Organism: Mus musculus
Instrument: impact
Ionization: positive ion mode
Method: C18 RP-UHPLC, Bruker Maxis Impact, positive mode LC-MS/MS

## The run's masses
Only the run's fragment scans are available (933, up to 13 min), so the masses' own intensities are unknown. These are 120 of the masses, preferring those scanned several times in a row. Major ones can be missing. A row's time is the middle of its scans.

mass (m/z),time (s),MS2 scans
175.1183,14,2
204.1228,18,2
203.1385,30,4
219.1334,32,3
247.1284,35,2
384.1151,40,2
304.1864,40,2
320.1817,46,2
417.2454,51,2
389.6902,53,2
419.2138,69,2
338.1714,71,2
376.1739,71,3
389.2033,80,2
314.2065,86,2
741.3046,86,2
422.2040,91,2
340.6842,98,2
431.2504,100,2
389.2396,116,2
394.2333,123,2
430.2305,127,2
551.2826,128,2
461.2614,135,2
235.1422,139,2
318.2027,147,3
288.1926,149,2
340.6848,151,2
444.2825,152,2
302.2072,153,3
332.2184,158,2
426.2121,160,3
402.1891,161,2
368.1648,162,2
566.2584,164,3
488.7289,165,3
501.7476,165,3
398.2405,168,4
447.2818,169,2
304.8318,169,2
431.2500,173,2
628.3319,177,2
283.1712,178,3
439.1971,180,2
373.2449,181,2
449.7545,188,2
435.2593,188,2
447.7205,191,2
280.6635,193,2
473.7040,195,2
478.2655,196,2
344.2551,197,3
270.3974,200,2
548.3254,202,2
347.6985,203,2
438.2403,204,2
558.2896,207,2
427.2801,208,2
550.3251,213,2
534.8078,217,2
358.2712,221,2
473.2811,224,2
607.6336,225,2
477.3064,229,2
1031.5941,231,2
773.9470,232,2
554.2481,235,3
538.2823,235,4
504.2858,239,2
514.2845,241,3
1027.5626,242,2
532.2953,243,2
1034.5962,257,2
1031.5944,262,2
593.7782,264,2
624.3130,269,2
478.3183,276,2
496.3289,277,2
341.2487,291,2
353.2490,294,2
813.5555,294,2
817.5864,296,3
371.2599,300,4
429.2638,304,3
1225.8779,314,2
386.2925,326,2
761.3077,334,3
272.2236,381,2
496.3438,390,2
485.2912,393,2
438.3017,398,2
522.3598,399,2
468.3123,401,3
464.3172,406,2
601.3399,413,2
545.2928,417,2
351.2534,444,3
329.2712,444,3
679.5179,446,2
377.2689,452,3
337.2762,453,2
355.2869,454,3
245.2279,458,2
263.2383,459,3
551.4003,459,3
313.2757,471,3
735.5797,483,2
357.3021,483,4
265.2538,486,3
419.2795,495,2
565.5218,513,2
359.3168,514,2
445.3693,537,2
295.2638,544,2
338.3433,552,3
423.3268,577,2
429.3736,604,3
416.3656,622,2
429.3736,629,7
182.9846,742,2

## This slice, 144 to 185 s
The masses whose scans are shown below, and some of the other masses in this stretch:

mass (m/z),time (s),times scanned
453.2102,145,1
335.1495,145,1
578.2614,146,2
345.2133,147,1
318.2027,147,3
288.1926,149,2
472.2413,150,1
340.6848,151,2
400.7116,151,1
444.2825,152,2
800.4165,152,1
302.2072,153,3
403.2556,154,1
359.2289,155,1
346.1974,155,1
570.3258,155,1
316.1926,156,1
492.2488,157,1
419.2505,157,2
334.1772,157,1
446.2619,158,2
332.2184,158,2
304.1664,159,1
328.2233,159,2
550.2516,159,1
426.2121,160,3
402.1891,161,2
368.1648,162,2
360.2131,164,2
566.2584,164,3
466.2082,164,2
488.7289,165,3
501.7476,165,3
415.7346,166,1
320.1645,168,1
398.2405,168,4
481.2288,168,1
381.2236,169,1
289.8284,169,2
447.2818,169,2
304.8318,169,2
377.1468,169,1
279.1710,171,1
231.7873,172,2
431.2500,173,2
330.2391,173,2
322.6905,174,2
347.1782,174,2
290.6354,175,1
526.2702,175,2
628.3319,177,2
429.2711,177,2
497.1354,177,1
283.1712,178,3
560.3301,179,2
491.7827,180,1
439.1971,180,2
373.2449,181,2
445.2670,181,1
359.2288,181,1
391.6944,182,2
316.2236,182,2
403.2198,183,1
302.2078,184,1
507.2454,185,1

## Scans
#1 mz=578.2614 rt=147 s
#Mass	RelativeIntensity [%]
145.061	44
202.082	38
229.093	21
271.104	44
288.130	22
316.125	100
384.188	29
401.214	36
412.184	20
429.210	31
Likely formula C22H39N7O9S ([M+H]+, ion C22H40N7O9S+). (p = 0.91). Likely class: Polypeptides.
Assigned peaks: 202.082 C7H12N3O4+ | 145.061 C5H9N2O3+

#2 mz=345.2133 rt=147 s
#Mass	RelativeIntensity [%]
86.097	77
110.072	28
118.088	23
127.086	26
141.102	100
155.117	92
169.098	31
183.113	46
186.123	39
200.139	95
Likely formula C15H28N4O5 ([M+H]+, ion C15H29N4O5+). (p = 0.96).
Chance of each structure for C15H28N4O5 [M+H]+: 0.19 Asn-Val-Leu, CC(C)CC(NC(=O)C(NC(=O)C(N)CC(N)=O)C(C)C)C(=O)O | 0.05 Asn-Val-Ile, CCC(C)C(NC(=O)C(NC(=O)C(N)CC(N)=O)C(C)C)C(=O)O | 0.76 something else
Assigned peaks: 200.139 C9H18N3O2+ | 186.123 C8H16N3O2+ | 183.113 C9H15N2O2+ | 169.098 C8H13N2O2+ | 155.117 C8H15N2O+ | 141.102 C7H13N2O+ | 127.086 C6H11N2O+ | 118.088 C5H12NO2+ | 110.072 C5H8N3+ | 86.097 C5H12N+

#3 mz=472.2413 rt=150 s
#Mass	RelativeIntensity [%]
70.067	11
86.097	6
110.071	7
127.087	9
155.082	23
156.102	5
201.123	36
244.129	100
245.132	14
Ion formula C20H34N5O8+; adduct and structure open. (p = 0.93). Likely class: Polypeptides.
Assigned peaks: 244.129 C10H18N3O4+ | 201.123 C9H17N2O3+ | 156.102 C8H14NO2+ | 155.082 C7H11N2O2+ | 127.087 C6H11N2O+ | 110.071 C5H8N3+ | 86.097 C5H12N+ | 70.067 C4H8N+

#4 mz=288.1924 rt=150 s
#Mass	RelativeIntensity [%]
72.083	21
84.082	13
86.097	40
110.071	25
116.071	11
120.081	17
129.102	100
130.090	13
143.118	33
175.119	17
Likely formula C13H25N3O4 ([M+H]+, ion C13H26N3O4+). (p = 0.92).
Chance of each structure for C13H25N3O4 [M+H]+: 0.07 Gly-Ile-Val, CCC(C)C(NC(=O)CN)C(=O)NC(C(=O)O)C(C)C | 0.06 Gly-Val-Ile, CCC(C)C(NC(=O)C(NC(=O)CN)C(C)C)C(=O)O | 0.87 something else
Assigned peaks: 143.118 C7H15N2O+ | 129.102 C6H13N2O+ | 116.071 C5H10NO2+ | 110.071 C5H8N3+ | 86.097 C5H12N+ | 84.082 C5H10N+

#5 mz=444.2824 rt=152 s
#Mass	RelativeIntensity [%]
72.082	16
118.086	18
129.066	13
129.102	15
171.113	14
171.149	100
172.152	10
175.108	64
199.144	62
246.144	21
Likely formula C20H37N5O6 ([M+H]+, ion C20H38N5O6+). (p = 0.96). Likely class: Polypeptides.
Chance of each structure for C20H37N5O6 [M+H]+: 0.21 CC(NC(=O)C(NC(=O)C(N)C(C)C)C(C)C)C(=O)NCC(=O)NC(C(=O)O)C(C)C (in silico) | 0.79 something else
Assigned peaks: 246.144 C10H20N3O4+ | 199.144 C10H19N2O2+ | 175.108 C7H15N2O3+ | 171.149 C9H19N2O+ | 171.113 C8H15N2O2+ | 129.102 C6H13N2O+ | 129.066 C5H9N2O2+ | 118.086 C5H12NO2+ | 72.082 C4H10N+

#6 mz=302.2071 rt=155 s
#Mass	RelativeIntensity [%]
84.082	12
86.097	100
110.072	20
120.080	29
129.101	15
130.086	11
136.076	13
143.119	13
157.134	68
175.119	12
Likely formula C14H27N3O4 ([M+H]+, ion C14H28N3O4+). (p = 0.95).
Chance of each structure for C14H27N3O4 [M+H]+: 0.10 Ala-Ile-Val, CCC(C)C(NC(=O)C(C)N)C(=O)NC(C(=O)O)C(C)C | 0.05 Ala-Leu-Val, CC(C)CC(NC(=O)C(C)N)C(=O)NC(C(=O)O)C(C)C | 0.85 something else
Assigned peaks: 157.134 C8H17N2O+ | 143.119 C7H15N2O+ | 136.076 C8H10NO+ | 130.086 C6H12NO2+ | 129.101 C6H13N2O+ | 110.072 C5H8N3+ | 86.097 C5H12N+ | 84.082 C5H10N+

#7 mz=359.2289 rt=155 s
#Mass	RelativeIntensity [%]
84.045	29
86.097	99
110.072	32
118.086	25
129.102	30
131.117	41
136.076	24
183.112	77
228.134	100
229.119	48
Likely formula C16H30N4O5 ([M+H]+, ion C16H31N4O5+). (p = 0.97).
Chance of each structure for C16H30N4O5 [M+H]+: 0.18 Ile-Gln-Val, CCC(C)C(N)C(=O)NC(CCC(N)=O)C(=O)NC(C(=O)O)C(C)C | 0.09 Leu-Gln-Val, CC(C)CC(N)C(=O)NC(CCC(N)=O)C(=O)NC(C(=O)O)C(C)C | 0.73 something else
Assigned peaks: 229.119 C10H17N2O4+ | 228.134 C10H18N3O3+ | 183.112 C9H15N2O2+ | 136.076 C8H10NO+ | 131.117 C6H15N2O+ | 129.102 C6H13N2O+ | 118.086 C5H12NO2+ | 110.072 C5H8N3+ | 86.097 C5H12N+ | 84.045 C4H6NO+

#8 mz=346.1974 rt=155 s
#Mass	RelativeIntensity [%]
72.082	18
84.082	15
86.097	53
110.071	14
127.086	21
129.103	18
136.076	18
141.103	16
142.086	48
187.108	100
Likely formula C15H27N3O6 ([M+H]+, ion C15H28N3O6+). (p = 0.96).
Assigned peaks: 187.108 C8H15N2O3+ | 142.086 C7H12NO2+ | 141.103 C7H13N2O+ | 136.076 C8H10NO+ | 129.103 C6H13N2O+ | 127.086 C6H11N2O+ | 110.071 C5H8N3+ | 86.097 C5H12N+ | 84.082 C5H10N+ | 72.082 C4H10N+

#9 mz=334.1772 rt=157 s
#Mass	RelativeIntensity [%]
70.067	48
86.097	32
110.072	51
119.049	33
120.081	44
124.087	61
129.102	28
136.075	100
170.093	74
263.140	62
Likely formula C17H23N3O4 ([M+H]+, ion C17H24N3O4+). (p = 0.93).
Chance of each structure for C17H23N3O4 [M+H]+: 0.11 Ala-Pro-Phe, CC(N)C(=O)N1CCCC1C(=O)NC(Cc1ccccc1)C(=O)O | 0.05 Ala-Phe-Pro, CC(N)C(=O)NC(Cc1ccccc1)C(=O)N1CCCC1C(=O)O | 0.84 something else
Assigned peaks: 263.140 C14H19N2O3+ (loss of C3H5NO) | 170.093 C7H12N3O2+ | 136.075 C8H10NO+ | 129.102 C6H13N2O+ | 124.087 C6H10N3+ | 119.049 C8H7O+ | 110.072 C5H8N3+ | 86.097 C5H12N+ | 70.067 C4H8N+

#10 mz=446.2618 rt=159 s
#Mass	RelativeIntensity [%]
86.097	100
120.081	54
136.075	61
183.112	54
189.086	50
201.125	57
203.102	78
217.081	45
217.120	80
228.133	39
Likely formula C19H35N5O7 ([M+H]+, ion C19H36N5O7+). A better scan would help confirm this. (p = 0.87).
Assigned peaks: 217.120 C9H17N2O4+ | 203.102 C8H15N2O4+ | 201.125 C9H17N2O3+ | 86.097 C5H12N+

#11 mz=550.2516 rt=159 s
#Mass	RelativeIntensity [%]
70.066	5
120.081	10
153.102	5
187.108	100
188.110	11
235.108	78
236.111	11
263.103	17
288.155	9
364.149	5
Likely formula C25H35N5O9 ([M+H]+, ion C25H36N5O9+). (p = 0.98). Likely class: Polypeptides.
Chance of each structure for C25H35N5O9 [M+H]+: 0.21 CC(NC(=O)C1CCCN1C(=O)C(NC(=O)C(Cc1ccccc1)NC(=O)C(N)CC(=O)O)C(C)O)C(=O)O (in silico) | 0.79 something else
Assigned peaks: 288.155 C12H22N3O5+ | 263.103 C13H15N2O4+ | 235.108 C12H15N2O3+ | 187.108 C8H15N2O3+ | 153.102 C8H13N2O+ | 70.066 C4H8N+

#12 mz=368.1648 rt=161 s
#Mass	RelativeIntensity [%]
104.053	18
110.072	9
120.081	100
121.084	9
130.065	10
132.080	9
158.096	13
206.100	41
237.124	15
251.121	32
Likely formula C17H25N3O4S ([M+H]+, ion C17H26N3O4S+). (p = 0.99).
Chance of each structure for C17H25N3O4S [M+H]+: 0.47 Met-Phe-Ala, CSCCC(N)C(=O)NC(Cc1ccccc1)C(=O)NC(C)C(=O)O | 0.53 something else
Assigned peaks: 251.121 C13H19N2OS+ | 237.124 C12H17N2O3+ | 206.100 C12H16NS+ | 158.096 C11H12N+ | 132.080 C9H10N+ | 130.065 C9H8N+ | 110.072 C5H8N3+ | 104.053 C4H10NS+

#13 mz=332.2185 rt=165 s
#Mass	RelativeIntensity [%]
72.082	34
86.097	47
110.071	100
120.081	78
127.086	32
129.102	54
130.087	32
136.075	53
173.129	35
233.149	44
Likely formula C15H29N3O5 ([M+H]+, ion C15H30N3O5+). (p = 0.95).
Assigned peaks: 233.149 C10H21N2O4+ (loss of C5H9NO) | 173.129 C8H17N2O2+ | 136.075 C8H10NO+ | 130.087 C6H12NO2+ | 129.102 C6H13N2O+ | 127.086 C6H11N2O+ | 110.071 C5H8N3+ | 86.097 C5H12N+ | 72.082 C4H10N+

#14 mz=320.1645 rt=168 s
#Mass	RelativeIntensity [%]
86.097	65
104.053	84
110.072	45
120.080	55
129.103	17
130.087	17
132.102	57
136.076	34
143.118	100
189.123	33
Likely formula C13H25N3O4S ([M+H]+, ion C13H26N3O4S+). (p = 0.96).
Assigned peaks: 189.123 C8H17N2O3+ | 143.118 C7H15N2O+ | 136.076 C8H10NO+ | 132.102 C6H14NO2+ | 130.087 C6H12NO2+ | 129.103 C6H13N2O+ | 110.072 C5H8N3+ | 104.053 C4H10NS+ | 86.097 C5H12N+

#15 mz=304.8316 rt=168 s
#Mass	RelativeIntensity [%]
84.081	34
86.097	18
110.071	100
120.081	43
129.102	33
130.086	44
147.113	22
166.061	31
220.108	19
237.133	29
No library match. Formula: undetermined. By mass alone: 86.097 C5H12N+, 84.081 C5H10N+. Often a marker: 86.097 (leucine or isoleucine immonium), 84.081 (lysine or pipecolate immonium); isomers are possible.

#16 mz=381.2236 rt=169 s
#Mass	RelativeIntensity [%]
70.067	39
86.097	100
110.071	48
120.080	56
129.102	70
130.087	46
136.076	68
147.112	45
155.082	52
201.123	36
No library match. Formula: undetermined. By mass alone: 147.112 C6H15N2O2+, 86.097 C5H12N+. Often a marker: 86.097 (leucine or isoleucine immonium); isomers are possible.

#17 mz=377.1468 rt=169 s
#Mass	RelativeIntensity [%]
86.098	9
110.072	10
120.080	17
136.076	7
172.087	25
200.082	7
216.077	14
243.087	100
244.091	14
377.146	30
[M+H]+ of C17H20N4O6, probably Riboflavin, Cc1cc2nc3c(=O)[nH]c(=O)nc-3n(CC(O)C(O)C(O)CO)c2cc1C. (p = 0.88). Likely class: Pteridines and derivatives.
Chance of each structure for C17H20N4O6 [M+H]+: 0.88 Riboflavin, Cc1cc2nc3c(=O)[nH]c(=O)nc-3n(CC(O)C(O)C(O)CO)c2cc1C | 0.12 something else
Assigned peaks: 377.146 precursor | 216.077 C11H10N3O2+ | 200.082 C11H10N3O+ | 172.087 C10H10N3+ | 136.076 C8H10NO+ | 110.072 C5H8N3+ | 86.098 C5H12N+

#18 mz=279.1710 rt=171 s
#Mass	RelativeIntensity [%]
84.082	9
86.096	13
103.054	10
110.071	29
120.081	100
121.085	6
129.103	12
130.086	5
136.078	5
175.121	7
Tentatively H-Leu-Phe-OH, CC(C)CC(N)C(=O)NC(Cc1ccccc1)C(=O)O or a related isomer (C15H22N2O3, [M+H]+). (p = 0.68). Likely class: Carboxylic acids and derivatives.
Chance of each structure for C15H22N2O3 [M+H]+: 0.26 H-Leu-Phe-OH, CC(C)CC(N)C(=O)NC(Cc1ccccc1)C(=O)O | 0.09 H-Ile-Phe, CCC(C)C(N)C(=O)NC(Cc1ccccc1)C(=O)O | 0.65 something else
Assigned peaks: 130.086 C6H12NO2+ | 129.103 C6H13N2O+ | 103.054 C8H7+ | 86.096 C5H12N+ | 84.082 C5H10N+

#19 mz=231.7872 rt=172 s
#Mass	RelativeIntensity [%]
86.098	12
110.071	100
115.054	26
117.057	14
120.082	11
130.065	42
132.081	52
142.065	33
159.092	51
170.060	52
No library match. Formula: undetermined.

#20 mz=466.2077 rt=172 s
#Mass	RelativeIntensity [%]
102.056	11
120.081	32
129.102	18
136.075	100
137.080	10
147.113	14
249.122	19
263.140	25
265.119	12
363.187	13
Tentative composition C19H33N5NaO5S+. This ion alone may not settle the call. (p = 0.83).
Assigned peaks: 147.113 C6H15N2O2+ | 136.075 C8H10NO+ | 129.102 C6H13N2O+ | 102.056 C4H8NO2+

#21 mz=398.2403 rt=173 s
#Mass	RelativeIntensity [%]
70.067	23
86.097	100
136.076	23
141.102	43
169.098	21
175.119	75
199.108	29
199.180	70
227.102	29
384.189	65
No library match. Formula: undetermined. By mass alone: 86.097 C5H12N+. Often a marker: 86.097 (leucine or isoleucine immonium); isomers are possible.

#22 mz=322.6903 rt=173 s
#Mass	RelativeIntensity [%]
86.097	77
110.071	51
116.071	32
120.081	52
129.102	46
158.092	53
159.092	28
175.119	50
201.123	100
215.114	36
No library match. Formula: undetermined. By mass alone: 116.071 C5H10NO2+, 86.097 C5H12N+. Often a marker: 86.097 (leucine or isoleucine immonium); isomers are possible.

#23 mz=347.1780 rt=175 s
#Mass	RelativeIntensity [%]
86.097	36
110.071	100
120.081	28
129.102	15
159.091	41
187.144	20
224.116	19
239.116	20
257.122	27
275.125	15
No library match. Formula: undetermined. By mass alone: 86.097 C5H12N+. Often a marker: 86.097 (leucine or isoleucine immonium); isomers are possible.

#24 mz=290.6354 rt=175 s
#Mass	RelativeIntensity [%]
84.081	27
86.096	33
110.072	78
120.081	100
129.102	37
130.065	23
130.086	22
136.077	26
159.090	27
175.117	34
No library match. Formula: undetermined. By mass alone: 86.096 C5H12N+, 84.081 C5H10N+. Often a marker: 86.096 (leucine or isoleucine immonium), 84.081 (lysine or pipecolate immonium); isomers are possible.

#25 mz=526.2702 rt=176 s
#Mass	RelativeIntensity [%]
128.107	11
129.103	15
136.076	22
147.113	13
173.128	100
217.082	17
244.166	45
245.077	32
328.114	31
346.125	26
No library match. Formula: undetermined.

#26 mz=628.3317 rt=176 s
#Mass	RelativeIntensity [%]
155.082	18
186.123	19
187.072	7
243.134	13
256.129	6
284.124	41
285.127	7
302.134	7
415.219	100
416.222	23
Likely formula C27H45N7O10 ([M+H]+, ion C27H46N7O10+). (p = 0.99).
Chance of each structure for C27H45N7O10 [M+H]+: 0.08 CCC(C)C(NC(=O)C(CCC(=O)O)NC(=O)CNC(=O)C1CCCN1C(=O)C(NC(=O)C(N)CC(N)=O)C(C)C)C(=O)O (in silico) | 0.03 CC(C)CC(NC(=O)C(CCC(=O)O)NC(=O)CNC(=O)C1CCCN1C(=O)C(NC(=O)C(N)CC(N)=O)C(C)C)C(=O)O (in silico) | 0.89 something else
Assigned peaks: 186.123 C8H16N3O2+ | 155.082 C7H11N2O2+

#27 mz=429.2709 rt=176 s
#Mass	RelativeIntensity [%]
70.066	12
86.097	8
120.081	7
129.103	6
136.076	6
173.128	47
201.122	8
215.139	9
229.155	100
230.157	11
Likely formula C20H36N4O6 ([M+H]+, ion C20H37N4O6+). (p = 0.97).
Chance of each structure for C20H36N4O6 [M+H]+: 0.07 CCC(C)C(NC(=O)C1CCCN1C(=O)C(NC(=O)C(N)C(C)O)C(C)C)C(=O)O (in silico) | 0.06 CC(C)CC(NC(=O)C1CCCN1C(=O)C(NC(=O)C(N)C(C)O)C(C)C)C(=O)O (in silico) | 0.87 something else
Assigned peaks: 229.155 C11H21N2O3+ | 215.139 C10H19N2O3+ | 201.122 C9H17N2O3+ | 173.128 C8H17N2O2+ | 136.076 C8H10NO+ | 129.103 C6H13N2O+ | 86.097 C5H12N+ | 70.066 C4H8N+

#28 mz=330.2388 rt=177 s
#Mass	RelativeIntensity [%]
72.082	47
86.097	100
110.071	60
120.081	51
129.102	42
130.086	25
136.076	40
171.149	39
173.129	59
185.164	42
Likely formula C16H31N3O4 ([M+H]+, ion C16H32N3O4+). (p = 0.94).
Assigned peaks: 185.164 C10H21N2O+ | 173.129 C8H17N2O2+ | 171.149 C9H19N2O+ | 136.076 C8H10NO+ | 130.086 C6H12NO2+ | 129.102 C6H13N2O+ | 110.071 C5H8N3+ | 86.097 C5H12N+ | 72.082 C4H10N+

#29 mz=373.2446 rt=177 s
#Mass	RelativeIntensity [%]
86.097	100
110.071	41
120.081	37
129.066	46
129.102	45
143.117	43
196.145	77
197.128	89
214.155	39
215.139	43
Likely formula C17H32N4O5 ([M+H]+, ion C17H33N4O5+). (p = 0.97).
Assigned peaks: 215.139 C10H19N2O3+ | 214.155 C10H20N3O2+ | 197.128 C10H17N2O2+ | 196.145 C10H18N3O+ | 143.117 C7H15N2O+ | 129.102 C6H13N2O+ | 129.066 C5H9N2O2+ | 110.071 C5H8N3+ | 86.097 C5H12N+

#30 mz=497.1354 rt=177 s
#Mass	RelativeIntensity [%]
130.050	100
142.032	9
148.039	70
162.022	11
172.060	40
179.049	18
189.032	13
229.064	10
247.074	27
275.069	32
Likely formula C20H24N4O9S ([M+H]+, ion C20H25N4O9S+). (p = 0.80). Likely class: Carboxylic acids and derivatives.
Chance of each structure for C20H24N4O9S [M+H]+: 0.10 CC(=O)NC(CCC(=O)NC(CSC(=O)c1ccccc1NC=O)C(=O)NCC(=O)O)C(=O)O (in silico) | 0.90 something else
Assigned peaks: 172.060 C7H10NO4+ | 162.022 C5H8NO3S+ | 148.039 C8H6NO2+ | 142.032 C6H8NOS+ | 130.050 C5H8NO3+

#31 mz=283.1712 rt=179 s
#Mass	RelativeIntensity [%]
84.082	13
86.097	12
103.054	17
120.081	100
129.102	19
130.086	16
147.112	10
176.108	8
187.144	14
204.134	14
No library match. Formula: undetermined. By mass alone: 147.112 C6H15N2O2+, 103.054 C8H7+, 86.097 C5H12N+, 84.082 C5H10N+.

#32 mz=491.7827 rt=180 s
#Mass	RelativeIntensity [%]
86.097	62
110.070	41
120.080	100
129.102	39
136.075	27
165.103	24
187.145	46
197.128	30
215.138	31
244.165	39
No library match. Formula: undetermined. By mass alone: 86.097 C5H12N+. Often a marker: 86.097 (leucine or isoleucine immonium); isomers are possible.

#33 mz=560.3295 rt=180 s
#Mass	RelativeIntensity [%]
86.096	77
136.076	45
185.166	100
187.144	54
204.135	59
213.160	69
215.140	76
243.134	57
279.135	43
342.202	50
Likely formula C25H45N5O9 ([M+H]+, ion C25H46N5O9+). A better scan would help confirm this. (p = 0.71).
Assigned peaks: 279.135 C14H19N2O4+ | 243.134 C11H19N2O4+ | 215.140 C10H19N2O3+ | 213.160 C11H21N2O2+ | 204.135 C8H18N3O3+ | 187.144 C9H19N2O2+ | 185.166 C10H21N2O+ | 136.076 C8H10NO+ | 86.096 C5H12N+

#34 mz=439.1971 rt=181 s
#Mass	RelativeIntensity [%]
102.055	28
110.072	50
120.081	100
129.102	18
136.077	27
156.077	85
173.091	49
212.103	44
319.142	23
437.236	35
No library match. Formula: undetermined. By mass alone: 102.055 C4H8NO2+.

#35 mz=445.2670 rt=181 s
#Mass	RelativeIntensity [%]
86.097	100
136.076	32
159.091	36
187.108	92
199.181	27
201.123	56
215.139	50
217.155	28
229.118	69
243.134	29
Likely formula C20H36N4O7 ([M+H]+, ion C20H37N4O7+). (p = 0.82).
Assigned peaks: 243.134 C11H19N2O4+ | 229.118 C10H17N2O4+ | 217.155 C10H21N2O3+ | 215.139 C10H19N2O3+ | 201.123 C9H17N2O3+ | 199.181 C11H23N2O+ | 187.108 C8H15N2O3+ | 159.091 C10H11N2+ | 136.076 C8H10NO+ | 86.097 C5H12N+

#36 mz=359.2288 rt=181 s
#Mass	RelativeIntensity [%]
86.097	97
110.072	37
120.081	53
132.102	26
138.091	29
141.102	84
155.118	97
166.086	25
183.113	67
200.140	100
Tentatively Asn-Ile-Leu, CCC(C)C(NC(=O)C(N)CC(N)=O)C(=O)NC(CC(C)C)C(=O)O or a related isomer (C16H30N4O5, [M+H]+). (p = 0.52). Likely class: Polypeptides.
Assigned peaks: 200.140 C9H18N3O2+ | 183.113 C9H15N2O2+ | 166.086 C9H12NO2+ | 155.118 C8H15N2O+ | 141.102 C7H13N2O+ | 138.091 C8H12NO+ | 132.102 C6H14NO2+ | 110.072 C5H8N3+ | 86.097 C5H12N+

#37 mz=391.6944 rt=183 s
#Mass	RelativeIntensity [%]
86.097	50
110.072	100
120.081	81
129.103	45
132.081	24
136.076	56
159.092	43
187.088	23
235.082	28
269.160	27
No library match. Formula: undetermined. By mass alone: 86.097 C5H12N+. Often a marker: 86.097 (leucine or isoleucine immonium); isomers are possible.

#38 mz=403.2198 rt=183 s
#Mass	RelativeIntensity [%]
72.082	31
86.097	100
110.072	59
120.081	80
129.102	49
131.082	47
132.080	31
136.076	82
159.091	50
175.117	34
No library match. Formula: undetermined. By mass alone: 86.097 C5H12N+, 72.082 C4H10N+. Often a marker: 86.097 (leucine or isoleucine immonium); isomers are possible.

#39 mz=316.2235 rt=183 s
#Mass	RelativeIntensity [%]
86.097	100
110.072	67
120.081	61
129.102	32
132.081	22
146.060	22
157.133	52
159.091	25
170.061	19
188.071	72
Likely formula C15H29N3O4 ([M+H]+, ion C15H30N3O4+). (p = 0.90).
Chance of each structure for C15H29N3O4 [M+H]+: 0.13 Leu-Ala-Leu, CC(C)CC(N)C(=O)NC(C)C(=O)NC(CC(C)C)C(=O)O | 0.04 Leu-Ala-Ile, CCC(C)C(NC(=O)C(C)NC(=O)C(N)CC(C)C)C(=O)O | 0.04 Ile-Ala-Leu, CCC(C)C(N)C(=O)NC(C)C(=O)NC(CC(C)C)C(=O)O | 0.03 Ile-Ala-Ile, CCC(C)C(N)C(=O)NC(C)C(=O)NC(C(=O)O)C(C)CC | 0.76 something else
Assigned peaks: 170.061 C11H8NO+ | 159.091 C10H11N2+ | 157.133 C8H17N2O+ | 146.060 C9H8NO+ | 132.081 C9H10N+ | 129.102 C6H13N2O+ | 110.072 C5H8N3+ | 86.097 C5H12N+

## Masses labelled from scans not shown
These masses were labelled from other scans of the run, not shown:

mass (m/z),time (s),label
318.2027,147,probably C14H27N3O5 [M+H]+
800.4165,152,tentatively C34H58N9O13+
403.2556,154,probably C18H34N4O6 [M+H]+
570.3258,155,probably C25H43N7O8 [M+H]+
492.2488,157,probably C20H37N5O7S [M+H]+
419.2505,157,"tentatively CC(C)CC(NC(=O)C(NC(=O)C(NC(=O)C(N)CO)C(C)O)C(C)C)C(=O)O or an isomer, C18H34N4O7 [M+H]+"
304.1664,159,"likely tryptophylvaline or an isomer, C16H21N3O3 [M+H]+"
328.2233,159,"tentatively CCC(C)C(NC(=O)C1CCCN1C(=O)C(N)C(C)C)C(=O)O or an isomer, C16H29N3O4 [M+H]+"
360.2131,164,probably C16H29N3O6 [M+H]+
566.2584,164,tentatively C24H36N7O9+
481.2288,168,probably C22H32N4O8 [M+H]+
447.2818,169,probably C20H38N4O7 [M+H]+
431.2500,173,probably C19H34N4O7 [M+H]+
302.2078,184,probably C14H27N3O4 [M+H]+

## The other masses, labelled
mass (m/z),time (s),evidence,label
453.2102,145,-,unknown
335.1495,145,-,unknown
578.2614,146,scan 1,probably C22H39N7O9S [M+H]+
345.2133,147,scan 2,probably C15H28N4O5 [M+H]+
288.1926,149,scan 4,probably C13H25N3O4 [M+H]+
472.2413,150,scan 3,C20H34N5O8+
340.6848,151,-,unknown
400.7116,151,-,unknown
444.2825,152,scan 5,probably C20H37N5O6 [M+H]+
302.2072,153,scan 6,probably C14H27N3O4 [M+H]+
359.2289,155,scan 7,probably C16H30N4O5 [M+H]+
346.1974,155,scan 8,probably C15H27N3O6 [M+H]+
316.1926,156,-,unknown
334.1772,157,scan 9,probably C17H23N3O4 [M+H]+
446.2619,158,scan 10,probably C19H35N5O7 [M+H]+
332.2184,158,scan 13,probably C15H29N3O5 [M+H]+
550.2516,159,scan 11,probably C25H35N5O9 [M+H]+
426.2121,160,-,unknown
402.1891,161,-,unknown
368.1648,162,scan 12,probably C17H25N3O4S [M+H]+
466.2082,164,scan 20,tentatively C19H33N5NaO5S+
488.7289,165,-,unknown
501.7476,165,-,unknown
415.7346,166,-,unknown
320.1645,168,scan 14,probably C13H25N3O4S [M+H]+
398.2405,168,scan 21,unknown
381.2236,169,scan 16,unknown
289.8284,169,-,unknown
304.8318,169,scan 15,unknown
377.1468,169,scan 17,"likely Riboflavin, C17H20N4O6 [M+H]+"
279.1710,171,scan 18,"tentatively H-Leu-Phe-OH or an isomer, C15H22N2O3 [M+H]+"
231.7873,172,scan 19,unknown
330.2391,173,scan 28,probably C16H31N3O4 [M+H]+
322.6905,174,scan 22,unknown
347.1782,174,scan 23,unknown
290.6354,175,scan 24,unknown
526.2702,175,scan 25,unknown
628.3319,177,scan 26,probably C27H45N7O10 [M+H]+
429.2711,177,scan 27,probably C20H36N4O6 [M+H]+
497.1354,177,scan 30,probably C20H24N4O9S [M+H]+
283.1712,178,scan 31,unknown
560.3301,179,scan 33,probably C25H45N5O9 [M+H]+
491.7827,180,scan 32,unknown
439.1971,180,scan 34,unknown
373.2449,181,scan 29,probably C17H32N4O5 [M+H]+
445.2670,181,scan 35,probably C20H36N4O7 [M+H]+
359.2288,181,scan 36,"tentatively Asn-Ile-Leu or an isomer, C16H30N4O5 [M+H]+"
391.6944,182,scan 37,unknown
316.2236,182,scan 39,probably C15H29N3O4 [M+H]+
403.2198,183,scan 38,unknown
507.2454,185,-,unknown